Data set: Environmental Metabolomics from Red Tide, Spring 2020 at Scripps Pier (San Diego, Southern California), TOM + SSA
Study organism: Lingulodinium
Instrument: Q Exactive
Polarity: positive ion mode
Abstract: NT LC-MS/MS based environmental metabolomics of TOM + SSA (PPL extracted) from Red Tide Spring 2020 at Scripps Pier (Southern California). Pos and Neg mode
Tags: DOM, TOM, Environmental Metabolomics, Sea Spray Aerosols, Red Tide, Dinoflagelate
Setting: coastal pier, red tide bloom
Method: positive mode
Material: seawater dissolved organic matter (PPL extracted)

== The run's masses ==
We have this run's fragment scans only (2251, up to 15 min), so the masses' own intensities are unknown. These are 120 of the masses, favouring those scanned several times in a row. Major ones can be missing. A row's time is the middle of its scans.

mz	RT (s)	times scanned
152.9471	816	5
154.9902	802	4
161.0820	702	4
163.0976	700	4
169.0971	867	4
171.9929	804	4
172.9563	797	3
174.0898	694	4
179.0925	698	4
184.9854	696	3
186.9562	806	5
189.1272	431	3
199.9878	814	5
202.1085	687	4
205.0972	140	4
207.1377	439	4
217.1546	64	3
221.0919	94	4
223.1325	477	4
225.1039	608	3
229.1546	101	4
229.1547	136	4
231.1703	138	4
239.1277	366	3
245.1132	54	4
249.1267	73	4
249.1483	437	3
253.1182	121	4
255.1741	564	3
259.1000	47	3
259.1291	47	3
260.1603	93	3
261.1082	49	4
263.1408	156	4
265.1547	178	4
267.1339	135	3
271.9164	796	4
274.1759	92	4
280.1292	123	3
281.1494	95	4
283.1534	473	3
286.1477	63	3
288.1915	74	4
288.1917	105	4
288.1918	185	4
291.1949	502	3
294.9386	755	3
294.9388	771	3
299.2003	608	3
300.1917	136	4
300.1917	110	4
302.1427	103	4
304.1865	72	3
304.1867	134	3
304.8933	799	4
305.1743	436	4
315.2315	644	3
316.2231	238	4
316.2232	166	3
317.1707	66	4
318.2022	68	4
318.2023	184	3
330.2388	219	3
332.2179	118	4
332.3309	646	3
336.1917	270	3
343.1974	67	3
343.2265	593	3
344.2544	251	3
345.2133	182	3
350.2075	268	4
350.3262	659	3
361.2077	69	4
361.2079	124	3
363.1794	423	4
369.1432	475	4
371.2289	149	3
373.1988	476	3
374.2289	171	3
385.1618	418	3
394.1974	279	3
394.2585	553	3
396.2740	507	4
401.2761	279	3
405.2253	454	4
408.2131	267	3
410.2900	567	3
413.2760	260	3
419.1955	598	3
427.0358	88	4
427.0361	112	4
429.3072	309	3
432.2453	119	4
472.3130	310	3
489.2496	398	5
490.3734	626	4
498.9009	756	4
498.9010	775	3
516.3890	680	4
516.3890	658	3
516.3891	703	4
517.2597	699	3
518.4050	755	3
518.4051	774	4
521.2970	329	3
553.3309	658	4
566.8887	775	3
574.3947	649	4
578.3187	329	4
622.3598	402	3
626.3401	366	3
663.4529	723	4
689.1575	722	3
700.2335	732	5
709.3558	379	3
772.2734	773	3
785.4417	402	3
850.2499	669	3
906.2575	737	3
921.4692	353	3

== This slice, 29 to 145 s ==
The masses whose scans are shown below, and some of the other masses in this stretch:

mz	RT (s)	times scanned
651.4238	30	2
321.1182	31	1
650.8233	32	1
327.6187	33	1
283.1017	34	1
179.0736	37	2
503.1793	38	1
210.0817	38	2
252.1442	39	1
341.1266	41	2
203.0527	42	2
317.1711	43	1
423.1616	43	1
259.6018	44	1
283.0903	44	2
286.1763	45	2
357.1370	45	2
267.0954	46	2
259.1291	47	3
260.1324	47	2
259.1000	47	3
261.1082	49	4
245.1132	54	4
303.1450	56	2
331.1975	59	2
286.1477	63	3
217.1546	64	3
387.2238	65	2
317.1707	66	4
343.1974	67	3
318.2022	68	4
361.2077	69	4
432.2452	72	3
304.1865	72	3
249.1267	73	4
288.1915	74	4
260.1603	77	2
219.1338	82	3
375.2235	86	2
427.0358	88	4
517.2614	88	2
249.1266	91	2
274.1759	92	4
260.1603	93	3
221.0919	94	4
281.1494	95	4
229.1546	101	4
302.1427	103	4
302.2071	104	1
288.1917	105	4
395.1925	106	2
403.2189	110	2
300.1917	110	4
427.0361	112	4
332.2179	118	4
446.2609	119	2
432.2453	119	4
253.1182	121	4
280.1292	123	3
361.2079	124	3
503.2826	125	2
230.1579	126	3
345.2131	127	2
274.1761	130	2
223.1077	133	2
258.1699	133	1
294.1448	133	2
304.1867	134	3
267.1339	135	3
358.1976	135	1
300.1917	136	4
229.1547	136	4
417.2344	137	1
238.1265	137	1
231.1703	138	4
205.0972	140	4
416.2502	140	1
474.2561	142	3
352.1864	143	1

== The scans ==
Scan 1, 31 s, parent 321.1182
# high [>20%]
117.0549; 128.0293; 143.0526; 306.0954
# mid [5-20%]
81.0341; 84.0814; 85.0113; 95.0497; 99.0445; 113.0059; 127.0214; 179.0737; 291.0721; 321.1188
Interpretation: Best ion formula, uncertain: C10H23N2NaO6P+. This ion alone may not settle the call.

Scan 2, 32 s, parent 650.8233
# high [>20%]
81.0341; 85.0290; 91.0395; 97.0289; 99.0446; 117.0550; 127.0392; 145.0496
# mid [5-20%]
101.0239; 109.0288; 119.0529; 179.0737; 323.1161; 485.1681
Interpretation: Low-mass fragments fit 145.0496 C6H9O4+, 127.0392 C6H7O3+, 117.0550 C5H9O3+, 109.0288 C6H5O2+, 101.0239 C4H5O3+, 99.0446 C5H7O2+, 97.0289 C5H5O2+, 91.0395 C3H7O3+, 85.0290 C4H5O2+, 81.0341 C5H5O+. No formula scored well. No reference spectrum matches.

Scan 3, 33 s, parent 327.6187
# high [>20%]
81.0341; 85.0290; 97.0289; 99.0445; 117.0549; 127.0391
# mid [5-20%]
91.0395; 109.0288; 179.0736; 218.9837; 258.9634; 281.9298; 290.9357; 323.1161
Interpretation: Low-mass fragments fit 127.0391 C6H7O3+, 117.0549 C5H9O3+, 109.0288 C6H5O2+, 99.0445 C5H7O2+, 97.0289 C5H5O2+, 91.0395 C3H7O3+, 85.0290 C4H5O2+, 81.0341 C5H5O+. No formula scored well. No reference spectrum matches.

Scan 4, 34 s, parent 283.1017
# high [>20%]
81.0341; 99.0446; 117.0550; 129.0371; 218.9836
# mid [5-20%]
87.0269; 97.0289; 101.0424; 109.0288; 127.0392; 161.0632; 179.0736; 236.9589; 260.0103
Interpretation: Best ion formula, uncertain: C10H19O9+.
Peak assignments: m/z 127.0392 C6H7O3+ | m/z 117.0550 C5H9O3+ | m/z 109.0288 C6H5O2+ | m/z 99.0446 C5H7O2+ | m/z 97.0289 C5H5O2+ | m/z 81.0341 C5H5O+

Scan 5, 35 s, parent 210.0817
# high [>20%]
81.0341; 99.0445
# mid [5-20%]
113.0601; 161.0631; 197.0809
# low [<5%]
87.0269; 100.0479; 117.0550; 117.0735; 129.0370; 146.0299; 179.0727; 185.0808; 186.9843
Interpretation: No formula scored well. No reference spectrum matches.

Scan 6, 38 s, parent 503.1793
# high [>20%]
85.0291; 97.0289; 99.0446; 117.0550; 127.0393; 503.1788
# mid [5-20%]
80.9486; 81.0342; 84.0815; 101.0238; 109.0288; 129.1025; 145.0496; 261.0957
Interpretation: Low-mass fragments fit 145.0496 C6H9O4+, 127.0393 C6H7O3+, 117.0550 C5H9O3+, 109.0288 C6H5O2+, 101.0238 C4H5O3+, 99.0446 C5H7O2+, 97.0289 C5H5O2+, 85.0291 C4H5O2+, 81.0342 C5H5O+. No formula scored well. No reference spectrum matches.

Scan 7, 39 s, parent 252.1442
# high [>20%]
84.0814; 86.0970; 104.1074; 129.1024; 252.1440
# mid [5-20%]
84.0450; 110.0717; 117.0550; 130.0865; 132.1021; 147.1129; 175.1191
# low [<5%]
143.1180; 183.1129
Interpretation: C10H22NO6+; most likely C10H22NO6 as [M]+. No structure assigned. A better scan would help confirm this.
Candidates for C10H22NO6 [M]+, with the chance of each: C[N+](C)(C)CCOC(=O)C(O)C(O)C(O)CO (in silico) 0.14 | something else 0.86
Peak assignments: m/z 252.1440 precursor | m/z 132.1021 C6H14NO2+ | m/z 130.0865 C6H12NO2+ | m/z 117.0550 C5H9O3+ | m/z 104.1074 C5H14NO+ | m/z 86.0970 C5H12N+ | m/z 84.0814 C5H10N+ | m/z 84.0450 C4H6NO+

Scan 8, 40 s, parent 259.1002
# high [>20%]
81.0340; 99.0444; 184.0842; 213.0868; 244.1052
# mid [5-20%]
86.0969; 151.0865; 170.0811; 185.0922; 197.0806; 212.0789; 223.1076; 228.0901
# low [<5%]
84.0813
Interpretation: Low-mass fragments fit 99.0444 C5H7O2+, 81.0340 C5H5O+. No formula scored well. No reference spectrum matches.

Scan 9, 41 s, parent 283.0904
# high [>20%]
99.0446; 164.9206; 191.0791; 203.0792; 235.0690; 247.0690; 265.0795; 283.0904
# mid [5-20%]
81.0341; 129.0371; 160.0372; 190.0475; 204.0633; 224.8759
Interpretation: C10H16N2NaO6+; most likely C10H16N2O6 as [M+Na]+. No structure assigned. This ion alone may not settle the call.
Peak assignments: m/z 283.0904 precursor | m/z 265.0795 C10H14N2NaO5+ | m/z 235.0690 C9H12N2NaO4+ | m/z 204.0633 C9H11NNaO3+ | m/z 203.0792 C9H12N2NaO2+ | m/z 191.0791 C8H12N2NaO2+ | m/z 190.0475 C8H9NNaO3+ | m/z 160.0372 C7H7NNaO2+ | m/z 99.0446 C5H7O2+ | m/z 81.0341 C5H5O+

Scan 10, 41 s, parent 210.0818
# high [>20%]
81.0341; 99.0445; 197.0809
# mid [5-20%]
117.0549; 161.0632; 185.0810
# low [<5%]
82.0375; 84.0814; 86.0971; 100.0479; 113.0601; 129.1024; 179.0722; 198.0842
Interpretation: No formula scored well. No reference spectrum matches.

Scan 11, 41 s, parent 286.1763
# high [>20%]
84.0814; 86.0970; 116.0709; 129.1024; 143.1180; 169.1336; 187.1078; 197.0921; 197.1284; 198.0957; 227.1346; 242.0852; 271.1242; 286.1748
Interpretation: C13H24N3O4+; most likely C13H23N3O4 as [M+H]+. No structure assigned.
Peak assignments: m/z 286.1748 precursor | m/z 197.1284 C10H17N2O2+ | m/z 197.0921 C9H13N2O3+ | m/z 187.1078 C8H15N2O3+ | m/z 169.1336 C9H17N2O+ | m/z 143.1180 C7H15N2O+ | m/z 116.0709 C5H10NO2+ | m/z 86.0970 C5H12N+ | m/z 84.0814 C5H10N+

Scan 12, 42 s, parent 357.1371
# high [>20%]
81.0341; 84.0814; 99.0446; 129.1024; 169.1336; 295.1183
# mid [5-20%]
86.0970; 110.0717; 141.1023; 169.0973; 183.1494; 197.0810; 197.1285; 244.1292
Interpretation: Low-mass fragments fit 169.0973 C8H13N2O2+, 141.1023 C7H13N2O+, 110.0717 C5H8N3+, 99.0446 C5H7O2+, 86.0970 C5H12N+, 84.0814 C5H10N+, 81.0341 C5H5O+. No formula scored well. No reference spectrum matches.

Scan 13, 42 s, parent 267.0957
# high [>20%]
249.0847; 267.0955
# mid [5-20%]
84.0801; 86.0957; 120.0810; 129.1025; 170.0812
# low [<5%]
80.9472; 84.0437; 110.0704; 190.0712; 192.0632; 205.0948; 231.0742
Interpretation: Best ion formula, uncertain: C10H16N2NaO5+.
Candidates for C10H16N2O5 [M+Na]+, with the chance of each: Palythine, COC1=C(NCC(=O)O)CC(O)(CO)CC1=N 0.16 | something else 0.84
Peak assignments: m/z 267.0955 precursor | m/z 249.0847 C10H14N2NaO4+ | m/z 192.0632 C8H11NNaO3+ | m/z 190.0712 C7H12NO5+ | m/z 170.0812 C8H12NO3+ | m/z 86.0957 C5H12N+ | m/z 84.0801 C5H10N+

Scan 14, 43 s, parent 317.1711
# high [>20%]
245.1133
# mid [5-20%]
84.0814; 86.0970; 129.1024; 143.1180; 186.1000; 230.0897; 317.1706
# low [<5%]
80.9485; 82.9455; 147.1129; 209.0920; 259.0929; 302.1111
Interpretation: Best ion formula, uncertain: C14H25N2O6+.
Peak assignments: m/z 317.1706 precursor | m/z 245.1133 C10H17N2O5+ | m/z 143.1180 C7H15N2O+ | m/z 86.0970 C5H12N+ | m/z 84.0814 C5H10N+

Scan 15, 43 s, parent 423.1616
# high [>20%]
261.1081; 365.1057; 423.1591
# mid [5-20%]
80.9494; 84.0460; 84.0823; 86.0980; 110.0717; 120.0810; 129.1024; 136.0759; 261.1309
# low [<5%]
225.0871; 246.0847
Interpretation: Low-mass fragments fit 136.0759 C8H10NO+, 110.0717 C5H8N3+. No formula scored well. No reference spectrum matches.

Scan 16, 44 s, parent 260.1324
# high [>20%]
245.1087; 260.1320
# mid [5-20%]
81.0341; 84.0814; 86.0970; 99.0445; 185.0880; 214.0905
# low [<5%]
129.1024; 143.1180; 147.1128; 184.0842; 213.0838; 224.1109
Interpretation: C11H19N2O5+; most likely C11H18N2O5 as [M+H]+. No structure assigned. What was isolated is the M+1 isotope of that ion.

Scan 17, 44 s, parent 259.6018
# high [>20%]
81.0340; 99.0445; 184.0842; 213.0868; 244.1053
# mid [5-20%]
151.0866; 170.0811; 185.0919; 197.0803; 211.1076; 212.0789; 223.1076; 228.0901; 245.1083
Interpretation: No formula scored well. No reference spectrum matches.

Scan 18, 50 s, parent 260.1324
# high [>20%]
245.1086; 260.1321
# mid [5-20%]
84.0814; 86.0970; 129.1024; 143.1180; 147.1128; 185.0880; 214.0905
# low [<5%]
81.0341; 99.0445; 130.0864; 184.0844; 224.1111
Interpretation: C11H19N2O5+; most likely C11H18N2O5 as [M+H]+. No structure assigned. What was isolated is the M+1 isotope of that ion.

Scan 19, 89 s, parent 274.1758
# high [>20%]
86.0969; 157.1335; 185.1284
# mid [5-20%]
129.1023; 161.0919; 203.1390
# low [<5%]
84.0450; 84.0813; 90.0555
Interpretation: C12H24N3O4+; most likely C12H23N3O4 as [M+H]+. No structure assigned. Class: Polypeptides.
Candidates for C12H23N3O4 [M+H]+, with the chance of each: Ile-Ala-Ala, CCC(C)C(N)C(=O)NC(C)C(=O)NC(C)C(=O)O 0.13 | Leu-Ala-Ala, CC(C)CC(N)C(=O)NC(C)C(=O)NC(C)C(=O)O 0.07 | Ala-Ile-Ala, CCC(C)C(NC(=O)C(C)N)C(=O)NC(C)C(=O)O 0.05 | Ala-Leu-Ala, CC(C)CC(NC(=O)C(C)N)C(=O)NC(C)C(=O)O 0.03 | something else 0.72
Peak assignments: m/z 203.1390 C9H19N2O3+ | m/z 185.1284 C9H17N2O2+ | m/z 161.0919 C6H13N2O3+ | m/z 157.1335 C8H17N2O+ | m/z 86.0969 C5H12N+

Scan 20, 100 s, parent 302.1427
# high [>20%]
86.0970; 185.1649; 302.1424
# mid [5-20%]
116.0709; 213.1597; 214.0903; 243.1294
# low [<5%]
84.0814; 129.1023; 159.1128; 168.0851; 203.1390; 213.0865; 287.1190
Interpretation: Low-mass fragments fit 116.0709 C5H10NO2+, 86.0970 C5H12N+, 84.0814 C5H10N+. No formula scored well. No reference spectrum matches.

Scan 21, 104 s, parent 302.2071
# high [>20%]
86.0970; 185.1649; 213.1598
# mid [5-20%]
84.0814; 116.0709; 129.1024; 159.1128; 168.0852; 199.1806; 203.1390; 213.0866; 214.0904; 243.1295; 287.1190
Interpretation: C14H28N3O4+; most likely C14H27N3O4 as [M+H]+. No structure assigned.
Candidates for C14H27N3O4 [M+H]+, with the chance of each: Ile-Val-Ala, CCC(C)C(N)C(=O)NC(C(=O)NC(C)C(=O)O)C(C)C 0.06 | Leu-Val-Ala, CC(C)CC(N)C(=O)NC(C(=O)NC(C)C(=O)O)C(C)C 0.04 | something else 0.90
Peak assignments: m/z 213.1598 C11H21N2O2+ | m/z 203.1390 C9H19N2O3+ | m/z 199.1806 C11H23N2O+ | m/z 185.1649 C10H21N2O+ | m/z 159.1128 C7H15N2O2+ | m/z 116.0709 C5H10NO2+ | m/z 86.0970 C5H12N+ | m/z 84.0814 C5H10N+

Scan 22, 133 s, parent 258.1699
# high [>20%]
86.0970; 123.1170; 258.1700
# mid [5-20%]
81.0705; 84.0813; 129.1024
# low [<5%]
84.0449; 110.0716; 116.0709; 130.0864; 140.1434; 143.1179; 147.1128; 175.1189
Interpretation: C13H24NO4+; most likely C13H23NO4 as [M+H]+. No structure assigned.
Candidates for C13H23NO4 [M+H]+, with the chance of each: 4-oxo-4-(2,2,6,6-tetramethylpiperidin-4-yl)oxybutanoic acid, CC1(C)CC(OC(=O)CCC(=O)O)CC(C)(C)N1 0.49 | something else 0.51
Peak assignments: m/z 258.1700 precursor | m/z 140.1434 C9H18N+ | m/z 130.0864 C6H12NO2+ | m/z 123.1170 C9H15+ | m/z 116.0709 C5H10NO2+ | m/z 86.0970 C5H12N+ | m/z 84.0813 C5H10N+ | m/z 84.0449 C4H6NO+ | m/z 81.0705 C6H9+

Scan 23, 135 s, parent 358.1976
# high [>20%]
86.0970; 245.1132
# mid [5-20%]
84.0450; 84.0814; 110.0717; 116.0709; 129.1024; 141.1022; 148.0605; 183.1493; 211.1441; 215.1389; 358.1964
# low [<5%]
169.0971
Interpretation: Tentatively Ile-Pro-Glu, CCC(C)C(N)C(=O)N1CCCC1C(=O)NC(CCC(=O)O)C(=O)O or a related isomer (C16H27N3O6, [M+H]+).
Candidates for C16H27N3O6 [M+H]+, with the chance of each: Ile-Pro-Glu, CCC(C)C(N)C(=O)N1CCCC1C(=O)NC(CCC(=O)O)C(=O)O 0.19 | Leu-Pro-Glu, CC(C)CC(N)C(=O)N1CCCC1C(=O)NC(CCC(=O)O)C(=O)O 0.16 | something else 0.65
Peak assignments: m/z 358.1964 precursor | m/z 245.1132 C10H17N2O5+ | m/z 215.1389 C10H19N2O3+ | m/z 211.1441 C11H19N2O2+ | m/z 183.1493 C10H19N2O+ | m/z 169.0971 C8H13N2O2+ | m/z 148.0605 C5H10NO4+ | m/z 141.1022 C7H13N2O+ | m/z 116.0709 C5H10NO2+ | m/z 110.0717 C5H8N3+ | m/z 86.0970 C5H12N+ | m/z 84.0814 C5H10N+ | m/z 84.0450 C4H6NO+

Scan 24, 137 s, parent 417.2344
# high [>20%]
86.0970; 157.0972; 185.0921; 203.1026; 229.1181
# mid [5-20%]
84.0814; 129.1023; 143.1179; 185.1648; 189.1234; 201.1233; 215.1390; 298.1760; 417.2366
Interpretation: C18H33N4O7+; most likely C18H32N4O7 as [M+H]+. No structure assigned.
Peak assignments: m/z 417.2366 precursor | m/z 298.1760 C14H24N3O4+ | m/z 229.1181 C10H17N2O4+ | m/z 215.1390 C10H19N2O3+ | m/z 203.1026 C8H15N2O4+ | m/z 201.1233 C9H17N2O3+ | m/z 189.1234 C8H17N2O3+ | m/z 185.1648 C10H21N2O+ | m/z 185.0921 C8H13N2O3+ | m/z 157.0972 C7H13N2O2+ | m/z 143.1179 C7H15N2O+ | m/z 86.0970 C5H12N+ | m/z 84.0814 C5H10N+

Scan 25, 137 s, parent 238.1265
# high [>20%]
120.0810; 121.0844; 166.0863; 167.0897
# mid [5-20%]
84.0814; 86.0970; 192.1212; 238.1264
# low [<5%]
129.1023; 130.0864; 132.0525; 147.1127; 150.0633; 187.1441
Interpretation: Composition C12H17N2O3+; not identified further. What was isolated is the M+1 isotope of that ion.

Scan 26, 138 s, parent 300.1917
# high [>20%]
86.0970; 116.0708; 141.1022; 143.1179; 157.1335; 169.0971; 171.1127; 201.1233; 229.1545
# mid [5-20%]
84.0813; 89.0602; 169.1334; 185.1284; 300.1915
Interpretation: Tentatively Ala-Pro-Ile, CCC(C)C(NC(=O)C1CCCN1C(=O)C(C)N)C(=O)O or a related isomer (C14H25N3O4, [M+H]+).
Candidates for C14H25N3O4 [M+H]+, with the chance of each: Ala-Pro-Ile, CCC(C)C(NC(=O)C1CCCN1C(=O)C(C)N)C(=O)O 0.29 | Ala-Ile-Pro, CCC(C)C(NC(=O)C(C)N)C(=O)N1CCCC1C(=O)O 0.09 | Ala-Pro-Leu, CC(C)CC(NC(=O)C1CCCN1C(=O)C(C)N)C(=O)O 0.06 | Ala-Leu-Pro, CC(C)CC(NC(=O)C(C)N)C(=O)N1CCCC1C(=O)O 0.04 | something else 0.52
Peak assignments: m/z 300.1915 precursor | m/z 229.1545 C11H21N2O3+ | m/z 201.1233 C9H17N2O3+ | m/z 185.1284 C9H17N2O2+ | m/z 171.1127 C8H15N2O2+ | m/z 169.1334 C9H17N2O+ | m/z 169.0971 C8H13N2O2+ | m/z 157.1335 C8H17N2O+ | m/z 143.1179 C7H15N2O+ | m/z 141.1022 C7H13N2O+ | m/z 116.0708 C5H10NO2+ | m/z 86.0970 C5H12N+ | m/z 84.0813 C5H10N+

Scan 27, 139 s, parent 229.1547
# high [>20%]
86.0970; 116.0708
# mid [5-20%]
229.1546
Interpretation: C11H21N2O3+; most likely C11H20N2O3 as [M+H]+. No structure assigned. Class: Carboxylic acids and derivatives.
Candidates for C11H20N2O3 [M+H]+, with the chance of each: H-Ile-Pro-OH, CCC(C)C(N)C(=O)N1CCCC1C(=O)O 0.29 | Leucylproline, CC(C)CC(N)C(=O)N1CCCC1C(=O)O 0.17 | something else 0.54
Peak assignments: m/z 229.1546 precursor | m/z 116.0708 C5H10NO2+ | m/z 86.0970 C5H12N+

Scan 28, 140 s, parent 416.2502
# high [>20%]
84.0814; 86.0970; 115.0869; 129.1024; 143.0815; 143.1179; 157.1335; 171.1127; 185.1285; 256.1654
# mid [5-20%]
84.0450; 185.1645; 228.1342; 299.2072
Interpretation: C18H34N5O6+; most likely C18H33N5O6 as [M+H]+. No structure assigned.
Candidates for C18H33N5O6 [M+H]+, with the chance of each: CC(C)CC(N)C(=O)NC(C)C(=O)NC(C)C(=O)NC(C)C(=O)NC(C)C(=O)O 0.10 | something else 0.90
Peak assignments: m/z 299.2072 C14H27N4O3+ | m/z 256.1654 C12H22N3O3+ | m/z 228.1342 C10H18N3O3+ | m/z 185.1645 C10H21N2O+ | m/z 185.1285 C9H17N2O2+ | m/z 171.1127 C8H15N2O2+ | m/z 157.1335 C8H17N2O+ | m/z 143.1179 C7H15N2O+ | m/z 143.0815 C6H11N2O2+ | m/z 115.0869 C5H11N2O+ | m/z 86.0970 C5H12N+ | m/z 84.0814 C5H10N+ | m/z 84.0450 C4H6NO+

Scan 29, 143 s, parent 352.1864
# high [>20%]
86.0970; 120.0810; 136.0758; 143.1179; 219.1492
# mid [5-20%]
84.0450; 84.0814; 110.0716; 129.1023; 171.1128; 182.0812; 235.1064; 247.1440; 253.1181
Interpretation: C17H26N3O5+; most likely C17H25N3O5 as [M+H]+. No structure assigned. A better scan would help confirm this.
Peak assignments: m/z 253.1181 C12H17N2O4+ | m/z 247.1440 C14H19N2O2+ | m/z 219.1492 C13H19N2O+ | m/z 182.0812 C9H12NO3+ | m/z 171.1128 C8H15N2O2+ | m/z 143.1179 C7H15N2O+ | m/z 136.0758 C8H10NO+ | m/z 110.0716 C5H8N3+ | m/z 86.0970 C5H12N+ | m/z 84.0814 C5H10N+ | m/z 84.0450 C4H6NO+

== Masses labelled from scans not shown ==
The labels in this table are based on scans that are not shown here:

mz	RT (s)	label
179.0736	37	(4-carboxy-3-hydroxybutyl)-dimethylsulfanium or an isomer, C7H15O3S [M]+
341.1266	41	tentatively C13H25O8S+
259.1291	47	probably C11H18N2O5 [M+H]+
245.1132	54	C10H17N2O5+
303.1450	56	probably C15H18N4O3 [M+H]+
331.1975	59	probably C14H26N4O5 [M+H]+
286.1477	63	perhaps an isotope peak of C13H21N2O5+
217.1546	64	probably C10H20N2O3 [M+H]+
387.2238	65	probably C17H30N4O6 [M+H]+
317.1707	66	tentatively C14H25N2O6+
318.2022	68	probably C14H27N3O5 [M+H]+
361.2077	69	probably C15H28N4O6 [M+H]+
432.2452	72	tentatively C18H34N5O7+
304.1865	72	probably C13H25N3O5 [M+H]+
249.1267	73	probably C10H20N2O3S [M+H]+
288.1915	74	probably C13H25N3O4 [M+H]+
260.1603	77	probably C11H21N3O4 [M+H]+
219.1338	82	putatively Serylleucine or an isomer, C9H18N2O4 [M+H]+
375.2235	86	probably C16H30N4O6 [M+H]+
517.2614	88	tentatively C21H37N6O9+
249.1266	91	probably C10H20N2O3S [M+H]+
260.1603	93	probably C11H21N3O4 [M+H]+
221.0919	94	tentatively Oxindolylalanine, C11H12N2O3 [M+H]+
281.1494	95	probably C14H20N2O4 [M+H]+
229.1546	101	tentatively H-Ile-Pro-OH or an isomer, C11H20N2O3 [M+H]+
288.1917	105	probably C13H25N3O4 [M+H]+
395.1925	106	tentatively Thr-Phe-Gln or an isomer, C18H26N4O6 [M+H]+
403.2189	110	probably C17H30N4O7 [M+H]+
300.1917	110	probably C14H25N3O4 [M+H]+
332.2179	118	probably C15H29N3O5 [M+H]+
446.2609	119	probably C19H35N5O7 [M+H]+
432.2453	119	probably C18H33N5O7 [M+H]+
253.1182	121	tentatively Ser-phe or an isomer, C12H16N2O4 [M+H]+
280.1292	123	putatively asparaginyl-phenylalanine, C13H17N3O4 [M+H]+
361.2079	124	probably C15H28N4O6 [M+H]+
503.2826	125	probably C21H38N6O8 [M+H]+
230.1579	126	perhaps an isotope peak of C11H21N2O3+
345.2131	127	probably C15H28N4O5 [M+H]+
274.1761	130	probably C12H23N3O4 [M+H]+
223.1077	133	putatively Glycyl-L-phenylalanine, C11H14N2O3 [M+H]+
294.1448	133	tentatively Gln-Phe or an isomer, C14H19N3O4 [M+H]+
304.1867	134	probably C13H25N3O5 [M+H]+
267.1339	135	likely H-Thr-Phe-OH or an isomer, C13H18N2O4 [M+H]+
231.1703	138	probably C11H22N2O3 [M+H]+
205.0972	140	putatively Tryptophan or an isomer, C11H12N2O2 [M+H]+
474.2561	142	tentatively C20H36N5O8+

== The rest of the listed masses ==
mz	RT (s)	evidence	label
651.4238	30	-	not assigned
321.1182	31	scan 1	tentatively C10H23N2NaO6P+
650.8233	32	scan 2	not assigned
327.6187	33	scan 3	not assigned
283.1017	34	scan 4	tentatively C10H19O9+
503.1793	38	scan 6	not assigned
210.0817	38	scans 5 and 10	not assigned
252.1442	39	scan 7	probably C10H22NO6 [M]+
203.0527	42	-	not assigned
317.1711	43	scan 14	tentatively C14H25N2O6+
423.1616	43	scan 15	not assigned
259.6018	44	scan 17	not assigned
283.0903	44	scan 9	probably C10H16N2O6 [M+Na]+
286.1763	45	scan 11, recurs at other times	probably C13H23N3O4 [M+H]+ (perhaps background, or a peak's tail)
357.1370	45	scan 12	not assigned
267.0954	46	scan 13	tentatively C10H16N2NaO5+
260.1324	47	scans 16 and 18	perhaps an isotope peak of C11H19N2O5+
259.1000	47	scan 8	not assigned
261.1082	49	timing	probably [M+H]+ of the molecule that gives 283.0903 (C10H16N2O6)
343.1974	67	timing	probably [M+H-H2O]+ of the molecule that gives 361.2077 (C15H28N4O6)
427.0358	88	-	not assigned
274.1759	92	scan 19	probably C12H23N3O4 [M+H]+
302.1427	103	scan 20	not assigned
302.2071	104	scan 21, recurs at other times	probably C14H27N3O4 [M+H]+ (perhaps background, or a peak's tail)
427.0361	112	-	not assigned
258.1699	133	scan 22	probably C13H23NO4 [M+H]+
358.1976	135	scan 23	tentatively Ile-Pro-Glu or an isomer, C16H27N3O6 [M+H]+
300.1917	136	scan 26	tentatively Ala-Pro-Ile or an isomer, C14H25N3O4 [M+H]+
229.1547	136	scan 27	probably C11H20N2O3 [M+H]+
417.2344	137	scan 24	probably C18H32N4O7 [M+H]+
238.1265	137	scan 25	perhaps an isotope peak of C12H17N2O3+
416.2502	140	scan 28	probably C18H33N5O6 [M+H]+
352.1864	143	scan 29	probably C17H25N3O5 [M+H]+

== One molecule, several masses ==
- At 44 s, 2 masses probably come from one molecule, C10H16N2O6: 283.0903 [M+Na]+ and 261.1082 [M+H]+.
- At 69 s, 2 masses probably come from one molecule, C15H28N4O6: 361.2077 [M+H]+ and 343.1974 [M+H-H2O]+.